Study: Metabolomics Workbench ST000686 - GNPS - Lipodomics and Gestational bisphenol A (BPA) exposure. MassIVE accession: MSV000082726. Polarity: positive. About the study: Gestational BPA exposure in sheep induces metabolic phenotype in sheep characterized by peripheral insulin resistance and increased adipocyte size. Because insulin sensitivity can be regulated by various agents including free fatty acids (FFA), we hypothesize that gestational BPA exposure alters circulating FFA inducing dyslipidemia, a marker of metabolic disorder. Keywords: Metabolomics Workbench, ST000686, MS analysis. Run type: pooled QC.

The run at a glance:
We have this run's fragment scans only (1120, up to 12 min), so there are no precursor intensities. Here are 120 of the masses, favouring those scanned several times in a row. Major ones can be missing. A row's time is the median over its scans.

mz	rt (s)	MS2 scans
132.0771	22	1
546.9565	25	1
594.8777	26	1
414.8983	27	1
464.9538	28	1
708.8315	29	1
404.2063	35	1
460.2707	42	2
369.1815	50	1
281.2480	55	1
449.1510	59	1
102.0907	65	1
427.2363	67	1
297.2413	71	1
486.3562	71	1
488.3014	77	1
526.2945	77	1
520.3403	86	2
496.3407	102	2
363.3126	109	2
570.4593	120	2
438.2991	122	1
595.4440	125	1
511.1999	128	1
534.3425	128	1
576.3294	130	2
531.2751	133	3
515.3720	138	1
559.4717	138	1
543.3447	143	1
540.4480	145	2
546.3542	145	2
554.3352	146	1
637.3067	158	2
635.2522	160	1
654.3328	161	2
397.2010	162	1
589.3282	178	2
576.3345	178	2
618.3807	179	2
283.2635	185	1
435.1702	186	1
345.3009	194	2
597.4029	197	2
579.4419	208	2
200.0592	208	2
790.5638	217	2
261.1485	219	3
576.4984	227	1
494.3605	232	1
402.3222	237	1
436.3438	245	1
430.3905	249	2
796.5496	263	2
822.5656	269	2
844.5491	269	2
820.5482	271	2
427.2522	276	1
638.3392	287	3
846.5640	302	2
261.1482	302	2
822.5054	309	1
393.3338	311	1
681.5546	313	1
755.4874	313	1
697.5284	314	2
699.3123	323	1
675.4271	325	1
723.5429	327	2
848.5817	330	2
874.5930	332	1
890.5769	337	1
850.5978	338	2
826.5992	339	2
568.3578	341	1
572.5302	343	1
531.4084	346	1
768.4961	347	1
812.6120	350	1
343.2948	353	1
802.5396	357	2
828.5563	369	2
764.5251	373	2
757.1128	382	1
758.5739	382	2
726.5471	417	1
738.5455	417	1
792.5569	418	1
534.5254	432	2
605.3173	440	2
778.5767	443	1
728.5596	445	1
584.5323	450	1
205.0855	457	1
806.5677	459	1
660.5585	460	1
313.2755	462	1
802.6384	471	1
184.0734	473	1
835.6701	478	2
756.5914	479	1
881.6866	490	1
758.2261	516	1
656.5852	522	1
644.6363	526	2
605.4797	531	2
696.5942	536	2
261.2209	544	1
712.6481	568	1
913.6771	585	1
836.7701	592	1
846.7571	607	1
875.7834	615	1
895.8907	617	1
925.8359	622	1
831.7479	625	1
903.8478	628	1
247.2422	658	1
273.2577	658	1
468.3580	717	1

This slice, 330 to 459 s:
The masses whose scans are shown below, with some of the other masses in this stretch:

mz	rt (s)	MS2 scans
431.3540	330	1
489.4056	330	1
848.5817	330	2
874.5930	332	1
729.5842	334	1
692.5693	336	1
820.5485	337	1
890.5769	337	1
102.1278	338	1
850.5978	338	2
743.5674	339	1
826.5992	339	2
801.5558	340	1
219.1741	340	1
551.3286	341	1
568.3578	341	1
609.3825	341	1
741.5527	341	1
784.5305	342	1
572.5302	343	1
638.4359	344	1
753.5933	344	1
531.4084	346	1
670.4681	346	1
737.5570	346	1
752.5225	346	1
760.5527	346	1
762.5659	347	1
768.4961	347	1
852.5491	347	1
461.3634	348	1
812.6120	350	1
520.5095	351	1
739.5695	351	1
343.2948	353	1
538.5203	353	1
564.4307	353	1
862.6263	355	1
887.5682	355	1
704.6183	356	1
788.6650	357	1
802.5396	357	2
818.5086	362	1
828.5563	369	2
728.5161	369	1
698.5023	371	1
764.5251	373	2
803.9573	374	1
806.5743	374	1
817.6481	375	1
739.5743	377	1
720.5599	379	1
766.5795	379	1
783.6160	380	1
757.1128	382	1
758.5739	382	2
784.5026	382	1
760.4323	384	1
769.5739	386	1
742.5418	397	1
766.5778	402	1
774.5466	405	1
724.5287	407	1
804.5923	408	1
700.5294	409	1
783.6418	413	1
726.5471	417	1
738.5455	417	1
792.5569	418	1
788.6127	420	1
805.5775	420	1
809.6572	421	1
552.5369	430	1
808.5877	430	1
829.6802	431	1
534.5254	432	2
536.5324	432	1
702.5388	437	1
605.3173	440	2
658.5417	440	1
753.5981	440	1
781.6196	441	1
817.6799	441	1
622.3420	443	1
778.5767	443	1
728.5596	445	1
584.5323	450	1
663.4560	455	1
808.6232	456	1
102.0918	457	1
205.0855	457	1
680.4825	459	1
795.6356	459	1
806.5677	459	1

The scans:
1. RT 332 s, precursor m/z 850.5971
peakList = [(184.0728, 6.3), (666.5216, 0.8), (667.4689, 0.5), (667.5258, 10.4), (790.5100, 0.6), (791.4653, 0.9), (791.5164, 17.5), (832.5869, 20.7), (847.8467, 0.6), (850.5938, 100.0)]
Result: Likely the lipid PC 40:6;O (C48H84NO9P, [M+H]+). This ion alone may not settle the call. (p = 0.79).
Assigned peaks: m/z 184.0728 C5H15NO4P+; m/z 791.5164 C45H76O9P+; m/z 832.5869 C48H83NO8P+; m/z 850.5938 precursor

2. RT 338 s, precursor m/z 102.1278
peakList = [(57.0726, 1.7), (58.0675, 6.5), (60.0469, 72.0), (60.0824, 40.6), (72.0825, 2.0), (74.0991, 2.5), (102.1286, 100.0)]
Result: Best ion formula, uncertain: C6H16N+.

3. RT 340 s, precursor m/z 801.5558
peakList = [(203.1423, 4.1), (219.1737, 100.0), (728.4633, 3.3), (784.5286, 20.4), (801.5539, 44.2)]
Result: [M+NH4]+ of C48H69N3O6; best candidate, uncertain: Irganox 3114, CC(C)(C)c1cc(Cn2c(=O)n(Cc3cc(C(C)(C)C)c(O)c(C(C)(C)C)c3)c(=O)n(Cc3cc(C(C)(C)C)c(O)c(C(C)(C)C)c3)c2=O)cc(C(C)(C)C)c1O. (p = 0.65).
Candidates for C48H69N3O6 [M+NH4]+, with the chance of each: Irganox 3114, CC(C)(C)c1cc(Cn2c(=O)n(Cc3cc(C(C)(C)C)c(O)c(C(C)(C)C)c3)c(=O)n(Cc3cc(C(C)(C)C)c(O)c(C(C)(C)C)c3)c2=O)cc(C(C)(C)C)c1O, p=65%; none of these, p=35%
Assigned peaks: m/z 203.1423 C14H19O+; m/z 219.1737 C15H23O+; m/z 784.5286 C48H70N3O6+; m/z 801.5539 precursor

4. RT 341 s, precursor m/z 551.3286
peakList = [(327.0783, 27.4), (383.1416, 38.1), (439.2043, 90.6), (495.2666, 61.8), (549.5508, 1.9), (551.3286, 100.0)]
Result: [M+H]+ of C34H47O4P; best candidate, uncertain: bis(2,4-ditert-butylphenyl) phenyl phosphate, CC(C)(C)c1ccc(OP(=O)(Oc2ccccc2)Oc2ccc(C(C)(C)C)cc2C(C)(C)C)c(C(C)(C)C)c1. (p = 0.55). Likely class: Organic phosphoric acids and derivatives.
Candidates for C34H47O4P [M+H]+, with the chance of each: bis(2,4-ditert-butylphenyl) phenyl phosphate, CC(C)(C)c1ccc(OP(=O)(Oc2ccccc2)Oc2ccc(C(C)(C)C)cc2C(C)(C)C)c(C(C)(C)C)c1, p=55%; none of these, p=45%
Assigned peaks: m/z 327.0783 C18H16O4P+; m/z 383.1416 C22H24O4P+; m/z 439.2043 C26H32O4P+; m/z 495.2666 C30H40O4P+; m/z 551.3286 precursor

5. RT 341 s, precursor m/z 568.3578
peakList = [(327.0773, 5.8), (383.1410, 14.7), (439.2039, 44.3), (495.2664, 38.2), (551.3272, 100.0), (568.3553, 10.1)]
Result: Appears at about the same time as scan 4, and together they fit one molecule, C34H47O4P, as [M+H]+ there and [M+NH4]+ here. That would make the ion C34H51NO4P+.
Candidates for C34H47O4P [M+NH4]+, with the chance of each: bis(2,4-ditert-butylphenyl) phenyl phosphate, CC(C)(C)c1ccc(OP(=O)(Oc2ccccc2)Oc2ccc(C(C)(C)C)cc2C(C)(C)C)c(C(C)(C)C)c1, p=22%; CC(C)(C)c1ccc(OP(=O)(Oc2ccc(C(C)(C)C)cc2)Oc2ccc(C(C)(C)C)cc2C(C)(C)C)cc1 (in silico), p=12%; none of these, p=66%
Assigned peaks: m/z 327.0773 C18H16O4P+; m/z 383.1410 C22H24O4P+; m/z 439.2039 C26H32O4P+; m/z 495.2664 C30H40O4P+; m/z 551.3272 C34H48O4P+; m/z 568.3553 precursor

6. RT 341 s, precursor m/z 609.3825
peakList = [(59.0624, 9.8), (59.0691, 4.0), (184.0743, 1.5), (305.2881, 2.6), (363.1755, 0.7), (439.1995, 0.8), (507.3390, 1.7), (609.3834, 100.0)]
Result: Best ion formula, uncertain: C36H54N2O4P+. This ion alone may not settle the call.

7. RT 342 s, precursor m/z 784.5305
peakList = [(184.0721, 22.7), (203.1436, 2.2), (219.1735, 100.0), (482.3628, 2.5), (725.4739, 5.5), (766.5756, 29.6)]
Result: Elutes with scan 3, and the two masses fit one molecule, C48H69N3O6, as [M+NH4]+ there and [M+H]+ here. So this ion is probably C48H70N3O6+.
Assigned peaks: m/z 219.1735 C15H23O+; m/z 725.4739 C47H65O6+

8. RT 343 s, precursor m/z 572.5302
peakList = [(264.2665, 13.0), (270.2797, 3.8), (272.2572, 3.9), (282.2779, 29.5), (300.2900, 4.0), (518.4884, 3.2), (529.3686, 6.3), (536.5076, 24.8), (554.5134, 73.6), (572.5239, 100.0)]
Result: Likely formula C34H69NO5 ([M+H]+, ion C34H70NO5+). (p = 0.94).
Assigned peaks: m/z 264.2665 C18H34N+; m/z 270.2797 C17H36NO+; m/z 272.2572 C16H34NO2+; m/z 282.2779 C18H36NO+; m/z 300.2900 C18H38NO2+; m/z 518.4884 C34H64NO2+; m/z 554.5134 C34H68NO4+; m/z 572.5239 precursor

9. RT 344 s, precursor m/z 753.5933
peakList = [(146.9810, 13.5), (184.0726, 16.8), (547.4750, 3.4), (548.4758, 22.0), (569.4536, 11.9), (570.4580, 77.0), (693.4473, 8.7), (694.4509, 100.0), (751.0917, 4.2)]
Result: Best ion formula, uncertain: C43H82N2O6P+.

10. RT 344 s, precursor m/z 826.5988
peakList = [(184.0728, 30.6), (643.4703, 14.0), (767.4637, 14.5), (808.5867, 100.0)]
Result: Likely formula C46H84NO9P ([M+H]+, ion C46H85NO9P+). A better scan would help confirm this. (p = 0.79).
Assigned peaks: m/z 184.0728 C5H15NO4P+; m/z 643.4703 C36H68O7P+; m/z 808.5867 C46H83NO8P+

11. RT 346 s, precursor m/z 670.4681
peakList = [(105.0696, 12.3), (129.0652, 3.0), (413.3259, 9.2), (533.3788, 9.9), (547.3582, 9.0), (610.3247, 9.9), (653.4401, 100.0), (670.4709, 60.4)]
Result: Tentatively CCCCCCCCCCCCCCCCCC(=O)OCC(O)C1OC(c2ccc(C)cc2)OC2COC(c3ccc(C)cc3)OC21 or a related isomer (C40H60O7, [M+NH4]+). (p = 0.59).
Assigned peaks: m/z 105.0696 C8H9+; m/z 413.3259 C24H45O5+; m/z 533.3788 C32H53O6+; m/z 547.3582 C32H51O7+; m/z 653.4401 C40H61O7+; m/z 670.4709 precursor

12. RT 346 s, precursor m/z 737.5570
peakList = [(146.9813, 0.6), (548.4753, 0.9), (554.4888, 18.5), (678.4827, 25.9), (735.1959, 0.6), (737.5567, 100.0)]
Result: Likely formula C40H79N2O6P ([M+Na]+, ion C40H79N2NaO6P+). (p = 0.98).
Assigned peaks: m/z 678.4827 C37H70NNaO6P+; m/z 737.5567 precursor

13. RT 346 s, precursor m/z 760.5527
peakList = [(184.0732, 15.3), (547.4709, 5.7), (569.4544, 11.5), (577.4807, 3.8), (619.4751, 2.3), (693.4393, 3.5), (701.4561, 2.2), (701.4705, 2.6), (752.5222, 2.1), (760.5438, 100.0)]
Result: Likely formula C41H78NO9P ([M+H]+, ion C41H79NO9P+). (p = 0.85). Likely class: Glycerophospholipids.
Assigned peaks: m/z 184.0732 C5H15NO4P+; m/z 547.4709 C35H63O4+; m/z 569.4544 C30H66O7P+; m/z 577.4807 C36H65O5+; m/z 701.4705 C38H70O9P+; m/z 760.5438 precursor

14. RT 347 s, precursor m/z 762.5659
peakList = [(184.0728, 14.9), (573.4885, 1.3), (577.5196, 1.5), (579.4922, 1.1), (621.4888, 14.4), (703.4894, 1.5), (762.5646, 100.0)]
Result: A weak lead: PS O-35:1, C41H80NO9P, [M+H]+. (p = 0.65).
Assigned peaks: m/z 184.0728 C5H15NO4P+; m/z 577.5196 C37H69O4+; m/z 703.4894 C38H72O9P+; m/z 762.5646 precursor

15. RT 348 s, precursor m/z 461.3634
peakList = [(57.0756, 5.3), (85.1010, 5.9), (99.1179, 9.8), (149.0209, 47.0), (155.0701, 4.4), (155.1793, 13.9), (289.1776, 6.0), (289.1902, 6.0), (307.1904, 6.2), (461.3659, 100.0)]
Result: Small ions: 155.1793 C11H23+, 85.1010 C6H13+.

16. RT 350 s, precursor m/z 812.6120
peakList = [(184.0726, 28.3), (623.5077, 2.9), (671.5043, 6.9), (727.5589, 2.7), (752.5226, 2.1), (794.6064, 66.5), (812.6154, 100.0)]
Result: Best ion formula, uncertain: C46H85NO8P+. The selected precursor is its M+2 isotope peak.

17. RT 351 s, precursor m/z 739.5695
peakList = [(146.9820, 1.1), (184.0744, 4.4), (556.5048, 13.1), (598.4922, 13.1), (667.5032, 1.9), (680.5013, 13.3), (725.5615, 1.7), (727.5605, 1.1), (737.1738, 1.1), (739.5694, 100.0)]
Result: Likely the lipid SM 35:1;O2 (C40H81N2O6P, [M+Na]+). (p = 0.72).
Assigned peaks: m/z 146.9820 C2H5NaO4P+; m/z 667.5032 C37H73NaO6P+; m/z 680.5013 C37H72NNaO6P+; m/z 739.5694 precursor

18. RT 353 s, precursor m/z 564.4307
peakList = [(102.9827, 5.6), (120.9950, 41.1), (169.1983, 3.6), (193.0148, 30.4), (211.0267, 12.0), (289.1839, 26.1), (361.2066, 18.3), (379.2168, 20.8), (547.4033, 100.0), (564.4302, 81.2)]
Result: Tentatively Propanoic acid, 3,3'-sulfonylbis-, didodecyl ester, CCCCCCCCCCCCOC(=O)CCS(=O)(=O)CCC(=O)OCCCCCCCCCCCC or a related isomer (C30H58O6S, [M+NH4]+). (p = 0.61).
Assigned peaks: m/z 120.9950 C3H5O3S+; m/z 193.0148 C6H9O5S+; m/z 211.0267 C6H11O6S+; m/z 289.1839 C15H29O3S+; m/z 379.2168 C18H35O6S+; m/z 547.4033 C30H59O6S+; m/z 564.4302 precursor

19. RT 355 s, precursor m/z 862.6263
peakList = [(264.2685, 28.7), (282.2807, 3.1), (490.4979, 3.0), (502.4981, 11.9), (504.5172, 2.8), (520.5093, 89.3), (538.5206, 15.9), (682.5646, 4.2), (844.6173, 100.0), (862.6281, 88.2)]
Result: A weak lead: Hex2Cer 34:1;O2, C46H87NO13, [M+H]+. (p = 0.67).
Assigned peaks: m/z 264.2685 C18H34N+; m/z 502.4981 C34H64NO+; m/z 520.5093 C34H66NO2+; m/z 538.5206 C34H68NO3+; m/z 682.5646 C40H76NO7+; m/z 844.6173 C46H86NO12+; m/z 862.6281 precursor

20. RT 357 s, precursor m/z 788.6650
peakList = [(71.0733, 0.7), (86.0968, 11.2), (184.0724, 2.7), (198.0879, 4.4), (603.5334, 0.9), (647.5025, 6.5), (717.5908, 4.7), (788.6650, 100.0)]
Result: A weak lead: SM 39:2;O2, C44H87N2O6P, [M+NH4]+. (p = 0.65).
Assigned peaks: m/z 86.0968 C5H12N+; m/z 717.5908 C40H82N2O6P+; m/z 788.6650 precursor

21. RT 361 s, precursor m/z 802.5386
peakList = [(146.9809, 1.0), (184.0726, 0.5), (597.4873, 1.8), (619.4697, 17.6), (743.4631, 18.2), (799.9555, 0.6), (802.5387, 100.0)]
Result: Likely the lipid PC 36:5 (C44H78NO8P, [M+Na]+). (p = 0.86).
Assigned peaks: m/z 146.9809 C2H5NaO4P+; m/z 743.4631 C41H69NaO8P+; m/z 802.5387 precursor

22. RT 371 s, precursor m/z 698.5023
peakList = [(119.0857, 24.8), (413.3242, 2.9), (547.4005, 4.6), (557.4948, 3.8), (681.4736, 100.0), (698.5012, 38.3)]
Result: Best ion formula, uncertain: C42H68NO7+. (p = 0.58).
Candidates for C42H64O7 [M+NH4]+, with the chance of each: CCCCCCCCCCCCCCCCCC(=O)OCC(O)C1OC(c2ccc(C)c(C)c2)OC2COC(c3ccc(C)c(C)c3)OC21, p=14%; none of these, p=86%
Assigned peaks: m/z 119.0857 C9H11+; m/z 681.4736 C42H65O7+; m/z 698.5012 precursor

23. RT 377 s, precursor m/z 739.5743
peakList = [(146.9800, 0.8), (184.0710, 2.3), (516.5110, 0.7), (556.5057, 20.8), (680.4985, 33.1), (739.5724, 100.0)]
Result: Likely the lipid SM 35:1;O2 (C40H81N2O6P, [M+Na]+). (p = 0.87).
Assigned peaks: m/z 680.4985 C37H72NNaO6P+; m/z 739.5724 precursor

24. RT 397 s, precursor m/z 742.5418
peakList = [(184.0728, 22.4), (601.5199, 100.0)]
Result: Best ion formula, uncertain: C41H77NO8P+. (p = 0.83). Likely class: Glycerophospholipids.
Assigned peaks: m/z 184.0728 C5H15NO4P+; m/z 601.5199 C39H69O4+

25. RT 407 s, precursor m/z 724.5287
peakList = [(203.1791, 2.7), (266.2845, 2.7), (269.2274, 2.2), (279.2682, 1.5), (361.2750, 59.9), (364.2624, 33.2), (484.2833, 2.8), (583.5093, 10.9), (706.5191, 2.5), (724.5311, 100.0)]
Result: A weak lead: PE O-36:5, C41H74NO7P, [M+H]+. (p = 0.59).
Assigned peaks: m/z 203.1791 C15H23+; m/z 266.2845 C18H36N+; m/z 484.2833 C25H43NO6P+; m/z 583.5093 C39H67O3+; m/z 706.5191 C41H73NO6P+; m/z 724.5311 precursor

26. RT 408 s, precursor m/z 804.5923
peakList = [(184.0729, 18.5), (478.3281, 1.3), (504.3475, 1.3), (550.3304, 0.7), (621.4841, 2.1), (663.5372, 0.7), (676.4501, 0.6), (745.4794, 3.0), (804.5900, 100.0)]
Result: Best ion formula, uncertain: C47H83NO7P+. This spectrum alone may not be enough to confirm it. (p = 0.62).
Assigned peaks: m/z 184.0729 C5H15NO4P+; m/z 478.3281 C24H49NO6P+; m/z 804.5900 precursor

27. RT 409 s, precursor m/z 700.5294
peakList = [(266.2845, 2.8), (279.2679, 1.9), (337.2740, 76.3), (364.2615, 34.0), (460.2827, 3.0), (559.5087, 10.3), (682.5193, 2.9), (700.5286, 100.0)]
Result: A weak lead: PE O-34:3, C39H74NO7P, [M+H]+. (p = 0.58).
Assigned peaks: m/z 337.2740 C21H37O3+; m/z 559.5087 C37H67O3+; m/z 700.5286 precursor

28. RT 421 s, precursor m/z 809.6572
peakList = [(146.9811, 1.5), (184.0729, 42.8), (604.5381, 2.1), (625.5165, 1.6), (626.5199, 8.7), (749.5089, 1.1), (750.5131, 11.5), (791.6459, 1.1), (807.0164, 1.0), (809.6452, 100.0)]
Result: Likely formula C47H89N2O6P ([M+H]+, ion C47H90N2O6P+). A better scan would help confirm this. (p = 0.71).
Assigned peaks: m/z 184.0729 C5H15NO4P+; m/z 809.6452 precursor

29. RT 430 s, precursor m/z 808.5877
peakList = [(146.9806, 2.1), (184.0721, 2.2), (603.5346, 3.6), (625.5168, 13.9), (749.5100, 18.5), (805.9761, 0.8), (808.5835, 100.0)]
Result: Best ion formula, uncertain: C44H84NNaO8P+. (p = 0.64).
Assigned peaks: m/z 146.9806 C2H5NaO4P+; m/z 749.5100 C41H75NaO8P+; m/z 808.5835 precursor

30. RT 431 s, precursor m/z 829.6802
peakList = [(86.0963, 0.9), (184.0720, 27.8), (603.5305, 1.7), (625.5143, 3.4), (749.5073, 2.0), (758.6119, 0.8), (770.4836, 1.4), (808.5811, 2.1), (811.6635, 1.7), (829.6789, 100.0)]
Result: Best ion formula, uncertain: C47H94N2O7P+. (p = 0.64).
Assigned peaks: m/z 184.0720 C5H15NO4P+; m/z 811.6635 C47H92N2O6P+; m/z 829.6789 precursor

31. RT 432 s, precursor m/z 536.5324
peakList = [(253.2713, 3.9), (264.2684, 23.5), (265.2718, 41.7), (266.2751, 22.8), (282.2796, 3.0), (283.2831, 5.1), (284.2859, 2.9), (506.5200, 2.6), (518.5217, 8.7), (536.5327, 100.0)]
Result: Best ion formula, uncertain: C35H68NO2+. The selected precursor is its M+2 isotope peak.

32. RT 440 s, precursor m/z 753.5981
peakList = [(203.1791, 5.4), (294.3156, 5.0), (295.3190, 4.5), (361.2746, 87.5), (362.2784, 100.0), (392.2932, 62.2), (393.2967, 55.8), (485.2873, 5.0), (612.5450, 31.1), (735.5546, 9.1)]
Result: Tentative formulas, best first: C43H81N2O8+, score 0.08.

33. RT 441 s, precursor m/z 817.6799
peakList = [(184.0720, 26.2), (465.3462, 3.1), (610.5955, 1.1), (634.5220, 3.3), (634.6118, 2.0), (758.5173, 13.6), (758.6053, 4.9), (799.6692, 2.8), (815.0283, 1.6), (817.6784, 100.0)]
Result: Likely the lipid SM 41:1;O3 (C46H93N2O7P, [M+H]+). (p = 0.74).
Assigned peaks: m/z 184.0720 C5H15NO4P+; m/z 465.3462 C23H50N2O5P+; m/z 634.6118 C41H80NO3+; m/z 758.6053 C43H85NO7P+; m/z 799.6692 C46H92N2O6P+; m/z 817.6784 precursor

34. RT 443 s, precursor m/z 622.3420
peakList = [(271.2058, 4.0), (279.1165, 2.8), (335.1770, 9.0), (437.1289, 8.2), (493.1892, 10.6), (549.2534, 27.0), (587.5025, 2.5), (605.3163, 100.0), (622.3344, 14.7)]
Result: Likely Bis (2,4-di-tert-butylphenyl) pentaerythritol diphosphite, CC(C)(C)c1ccc(OP2OCC3(CO2)COP(Oc2ccc(C(C)(C)C)cc2C(C)(C)C)OC3)c(C(C)(C)C)c1 (C33H50O6P2, [M+NH4]+). (p = 0.71).
Candidates for C33H50O6P2 [M+NH4]+, with the chance of each: Bis (2,4-di-tert-butylphenyl) pentaerythritol diphosphite, CC(C)(C)c1ccc(OP2OCC3(CO2)COP(Oc2ccc(C(C)(C)C)cc2C(C)(C)C)OC3)c(C(C)(C)C)c1, p=71%; none of these, p=29%
Assigned peaks: m/z 437.1289 C21H27O6P2+; m/z 493.1892 C25H35O6P2+; m/z 549.2534 C29H43O6P2+; m/z 605.3163 C33H51O6P2+; m/z 622.3344 precursor

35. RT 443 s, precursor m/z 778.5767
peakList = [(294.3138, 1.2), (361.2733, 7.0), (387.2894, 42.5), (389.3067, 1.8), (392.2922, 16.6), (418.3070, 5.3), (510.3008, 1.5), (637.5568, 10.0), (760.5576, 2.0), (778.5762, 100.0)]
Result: A weak lead: PE O-40:6, C45H80NO7P, [M+H]+. (p = 0.55).
Assigned peaks: m/z 361.2733 C23H37O3+; m/z 387.2894 C25H39O3+; m/z 637.5568 C43H73O3+; m/z 760.5576 C45H79NO6P+; m/z 778.5762 precursor

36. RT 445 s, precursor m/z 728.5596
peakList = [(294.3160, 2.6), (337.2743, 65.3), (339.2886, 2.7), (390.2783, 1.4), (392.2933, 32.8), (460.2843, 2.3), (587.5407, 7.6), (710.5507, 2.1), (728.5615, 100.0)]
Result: A weak lead: PE O-36:3, C41H78NO7P, [M+H]+. (p = 0.52).
Assigned peaks: m/z 294.3160 C20H40N+; m/z 337.2743 C21H37O3+; m/z 339.2886 C21H39O3+; m/z 587.5407 C39H71O3+; m/z 728.5615 precursor

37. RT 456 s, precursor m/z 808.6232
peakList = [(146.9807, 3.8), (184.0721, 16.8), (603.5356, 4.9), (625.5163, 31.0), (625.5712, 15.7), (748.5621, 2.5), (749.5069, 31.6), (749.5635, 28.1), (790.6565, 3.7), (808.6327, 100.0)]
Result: Best ion formula, uncertain: C47H87NO7P+. This ion alone may not settle the call. (p = 0.52).
Assigned peaks: m/z 184.0721 C5H15NO4P+; m/z 603.5356 C39H71O4+; m/z 748.5621 C44H79NO6P+

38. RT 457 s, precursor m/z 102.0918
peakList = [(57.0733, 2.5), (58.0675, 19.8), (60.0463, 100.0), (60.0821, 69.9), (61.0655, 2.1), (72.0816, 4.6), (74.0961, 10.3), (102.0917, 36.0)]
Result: Best ion formula, uncertain: C5H12NO+.

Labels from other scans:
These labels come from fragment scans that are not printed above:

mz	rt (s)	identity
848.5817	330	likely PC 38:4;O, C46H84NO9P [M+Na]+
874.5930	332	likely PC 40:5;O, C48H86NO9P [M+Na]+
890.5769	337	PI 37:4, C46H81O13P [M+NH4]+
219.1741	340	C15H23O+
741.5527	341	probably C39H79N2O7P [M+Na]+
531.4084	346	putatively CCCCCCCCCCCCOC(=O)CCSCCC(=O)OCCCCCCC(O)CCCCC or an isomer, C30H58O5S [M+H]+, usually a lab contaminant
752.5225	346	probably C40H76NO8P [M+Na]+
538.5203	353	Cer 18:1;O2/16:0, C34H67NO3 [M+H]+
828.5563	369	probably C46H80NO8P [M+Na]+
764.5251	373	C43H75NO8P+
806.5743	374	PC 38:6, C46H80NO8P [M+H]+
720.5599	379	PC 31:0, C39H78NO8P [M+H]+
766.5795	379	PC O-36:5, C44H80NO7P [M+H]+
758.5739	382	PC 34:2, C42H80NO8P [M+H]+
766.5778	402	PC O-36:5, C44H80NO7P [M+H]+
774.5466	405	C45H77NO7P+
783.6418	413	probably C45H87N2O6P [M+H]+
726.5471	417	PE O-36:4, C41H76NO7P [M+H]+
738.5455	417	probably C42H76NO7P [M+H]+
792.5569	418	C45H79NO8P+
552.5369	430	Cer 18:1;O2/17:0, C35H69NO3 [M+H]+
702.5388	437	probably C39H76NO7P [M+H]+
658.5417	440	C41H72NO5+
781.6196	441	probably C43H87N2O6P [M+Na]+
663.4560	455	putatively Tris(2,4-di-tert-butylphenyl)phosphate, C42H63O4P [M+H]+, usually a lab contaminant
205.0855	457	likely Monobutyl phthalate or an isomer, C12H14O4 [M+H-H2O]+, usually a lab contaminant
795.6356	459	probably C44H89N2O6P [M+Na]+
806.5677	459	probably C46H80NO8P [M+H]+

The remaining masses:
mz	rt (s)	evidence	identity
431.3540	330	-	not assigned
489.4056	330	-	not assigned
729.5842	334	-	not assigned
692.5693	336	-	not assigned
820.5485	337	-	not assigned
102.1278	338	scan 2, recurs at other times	tentatively C6H16N+ (perhaps background, or a peak's tail)
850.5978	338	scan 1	likely PC 40:6;O, C48H84NO9P [M+H]+
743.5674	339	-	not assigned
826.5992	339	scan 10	probably C46H84NO9P [M+H]+
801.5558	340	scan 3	tentatively Irganox 3114, C48H69N3O6 [M+NH4]+, usually a lab contaminant
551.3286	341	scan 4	tentatively bis(2,4-ditert-butylphenyl) phenyl phosphate, C34H47O4P [M+H]+, usually a lab contaminant
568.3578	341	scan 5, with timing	probably [M+NH4]+ of the molecule that gives 551.3286 (tentatively bis(2,4-ditert-butylphenyl) phenyl phosphate), usually a lab contaminant
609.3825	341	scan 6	tentatively C36H54N2O4P+
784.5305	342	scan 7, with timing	probably [M+H]+ of the molecule that gives 801.5558 (tentatively Irganox 3114), usually a lab contaminant
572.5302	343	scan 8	probably C34H69NO5 [M+H]+
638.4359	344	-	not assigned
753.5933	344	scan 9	tentatively C43H82N2O6P+
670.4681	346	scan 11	tentatively CCCCCCCCCCCCCCCCCC(=O)OCC(O)C1OC(c2ccc(C)cc2)OC2COC(c3ccc(C)cc3)OC21 or an isomer, C40H60O7 [M+NH4]+, usually a lab contaminant
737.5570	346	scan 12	probably C40H79N2O6P [M+Na]+
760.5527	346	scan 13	probably C41H78NO9P [M+H]+
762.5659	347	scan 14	tentatively PS O-35:1, C41H80NO9P [M+H]+
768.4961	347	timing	probably [M+K]+ of the molecule that gives 752.5225 (C40H76NO8P)
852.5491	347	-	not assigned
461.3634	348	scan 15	not assigned
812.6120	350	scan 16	perhaps an isotope peak of C46H85NO8P+
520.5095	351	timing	probably [M+H-H2O]+ of the molecule that gives 538.5203 (Cer 18:1;O2/16:0)
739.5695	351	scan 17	likely SM 35:1;O2, C40H81N2O6P [M+Na]+
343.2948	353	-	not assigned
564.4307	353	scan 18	tentatively Propanoic acid, 3,3'-sulfonylbis-, didodecyl ester or an isomer, C30H58O6S [M+NH4]+, usually a lab contaminant
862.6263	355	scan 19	tentatively Hex2Cer 34:1;O2, C46H87NO13 [M+H]+
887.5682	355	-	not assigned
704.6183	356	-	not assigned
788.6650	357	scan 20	tentatively SM 39:2;O2, C44H87N2O6P [M+NH4]+
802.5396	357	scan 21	likely PC 36:5, C44H78NO8P [M+Na]+
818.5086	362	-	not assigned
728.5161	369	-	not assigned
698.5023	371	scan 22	tentatively C42H68NO7+
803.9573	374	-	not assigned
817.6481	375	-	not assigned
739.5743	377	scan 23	likely SM 35:1;O2, C40H81N2O6P [M+Na]+
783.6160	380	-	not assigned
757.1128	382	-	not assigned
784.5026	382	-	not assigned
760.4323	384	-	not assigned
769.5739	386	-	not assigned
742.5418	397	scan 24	tentatively C41H77NO8P+
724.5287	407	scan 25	tentatively PE O-36:5, C41H74NO7P [M+H]+
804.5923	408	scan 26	tentatively C47H83NO7P+
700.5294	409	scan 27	tentatively PE O-34:3, C39H74NO7P [M+H]+
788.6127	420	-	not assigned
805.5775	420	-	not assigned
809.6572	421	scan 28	probably C47H89N2O6P [M+H]+
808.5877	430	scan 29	tentatively C44H84NNaO8P+
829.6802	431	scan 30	tentatively C47H94N2O7P+
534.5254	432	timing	probably [M+H-H2O]+ of the molecule that gives 552.5369 (Cer 18:1;O2/17:0)
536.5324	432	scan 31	perhaps an isotope peak of C35H68NO2+
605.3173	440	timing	probably [M+H]+ of the molecule that gives 622.3420 (C33H50O6P2), usually a lab contaminant
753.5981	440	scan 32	not assigned
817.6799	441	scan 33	likely SM 41:1;O3, C46H93N2O7P [M+H]+
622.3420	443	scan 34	likely Bis (2,4-di-tert-butylphenyl) pentaerythritol diphosphite, C33H50O6P2 [M+NH4]+, usually a lab contaminant
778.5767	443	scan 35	tentatively PE O-40:6, C45H80NO7P [M+H]+
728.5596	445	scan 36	tentatively PE O-36:3, C41H78NO7P [M+H]+
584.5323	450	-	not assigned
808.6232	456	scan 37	tentatively C47H87NO7P+
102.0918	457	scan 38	tentatively C5H12NO+
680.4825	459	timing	probably [M+NH4]+ of the molecule that gives 663.4560 (putatively Tris(2,4-di-tert-butylphenyl)phosphate), usually a lab contaminant

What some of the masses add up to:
- At 340 s, 2 masses probably come from one molecule, tentatively Irganox 3114 (C48H69N3O6), usually a lab contaminant: 801.5558 [M+NH4]+ and 784.5305 [M+H]+.
- At 341 s, 2 masses probably come from one molecule, tentatively bis(2,4-ditert-butylphenyl) phenyl phosphate (C34H47O4P), usually a lab contaminant: 551.3286 [M+H]+ and 568.3578 [M+NH4]+.
- At 346 s, 2 masses probably come from one molecule, C40H76NO8P: 752.5225 [M+Na]+ and 768.4961 [M+K]+.
- At 353 s, 2 masses probably come from one molecule, Cer 18:1;O2/16:0 (C34H67NO3): 538.5203 [M+H]+ and 520.5095 [M+H-H2O]+.
- At 430 s, 2 masses probably come from one molecule, Cer 18:1;O2/17:0 (C35H69NO3): 552.5369 [M+H]+ and 534.5254 [M+H-H2O]+.
- At 443 s, 2 masses probably come from one molecule, likely Bis (2,4-di-tert-butylphenyl) pentaerythritol diphosphite (C33H50O6P2), usually a lab contaminant: 622.3420 [M+NH4]+ and 605.3173 [M+H]+.
- At 455 s, 2 masses probably come from one molecule, putatively Tris(2,4-di-tert-butylphenyl)phosphate (C42H63O4P), usually a lab contaminant: 663.4560 [M+H]+ and 680.4825 [M+NH4]+.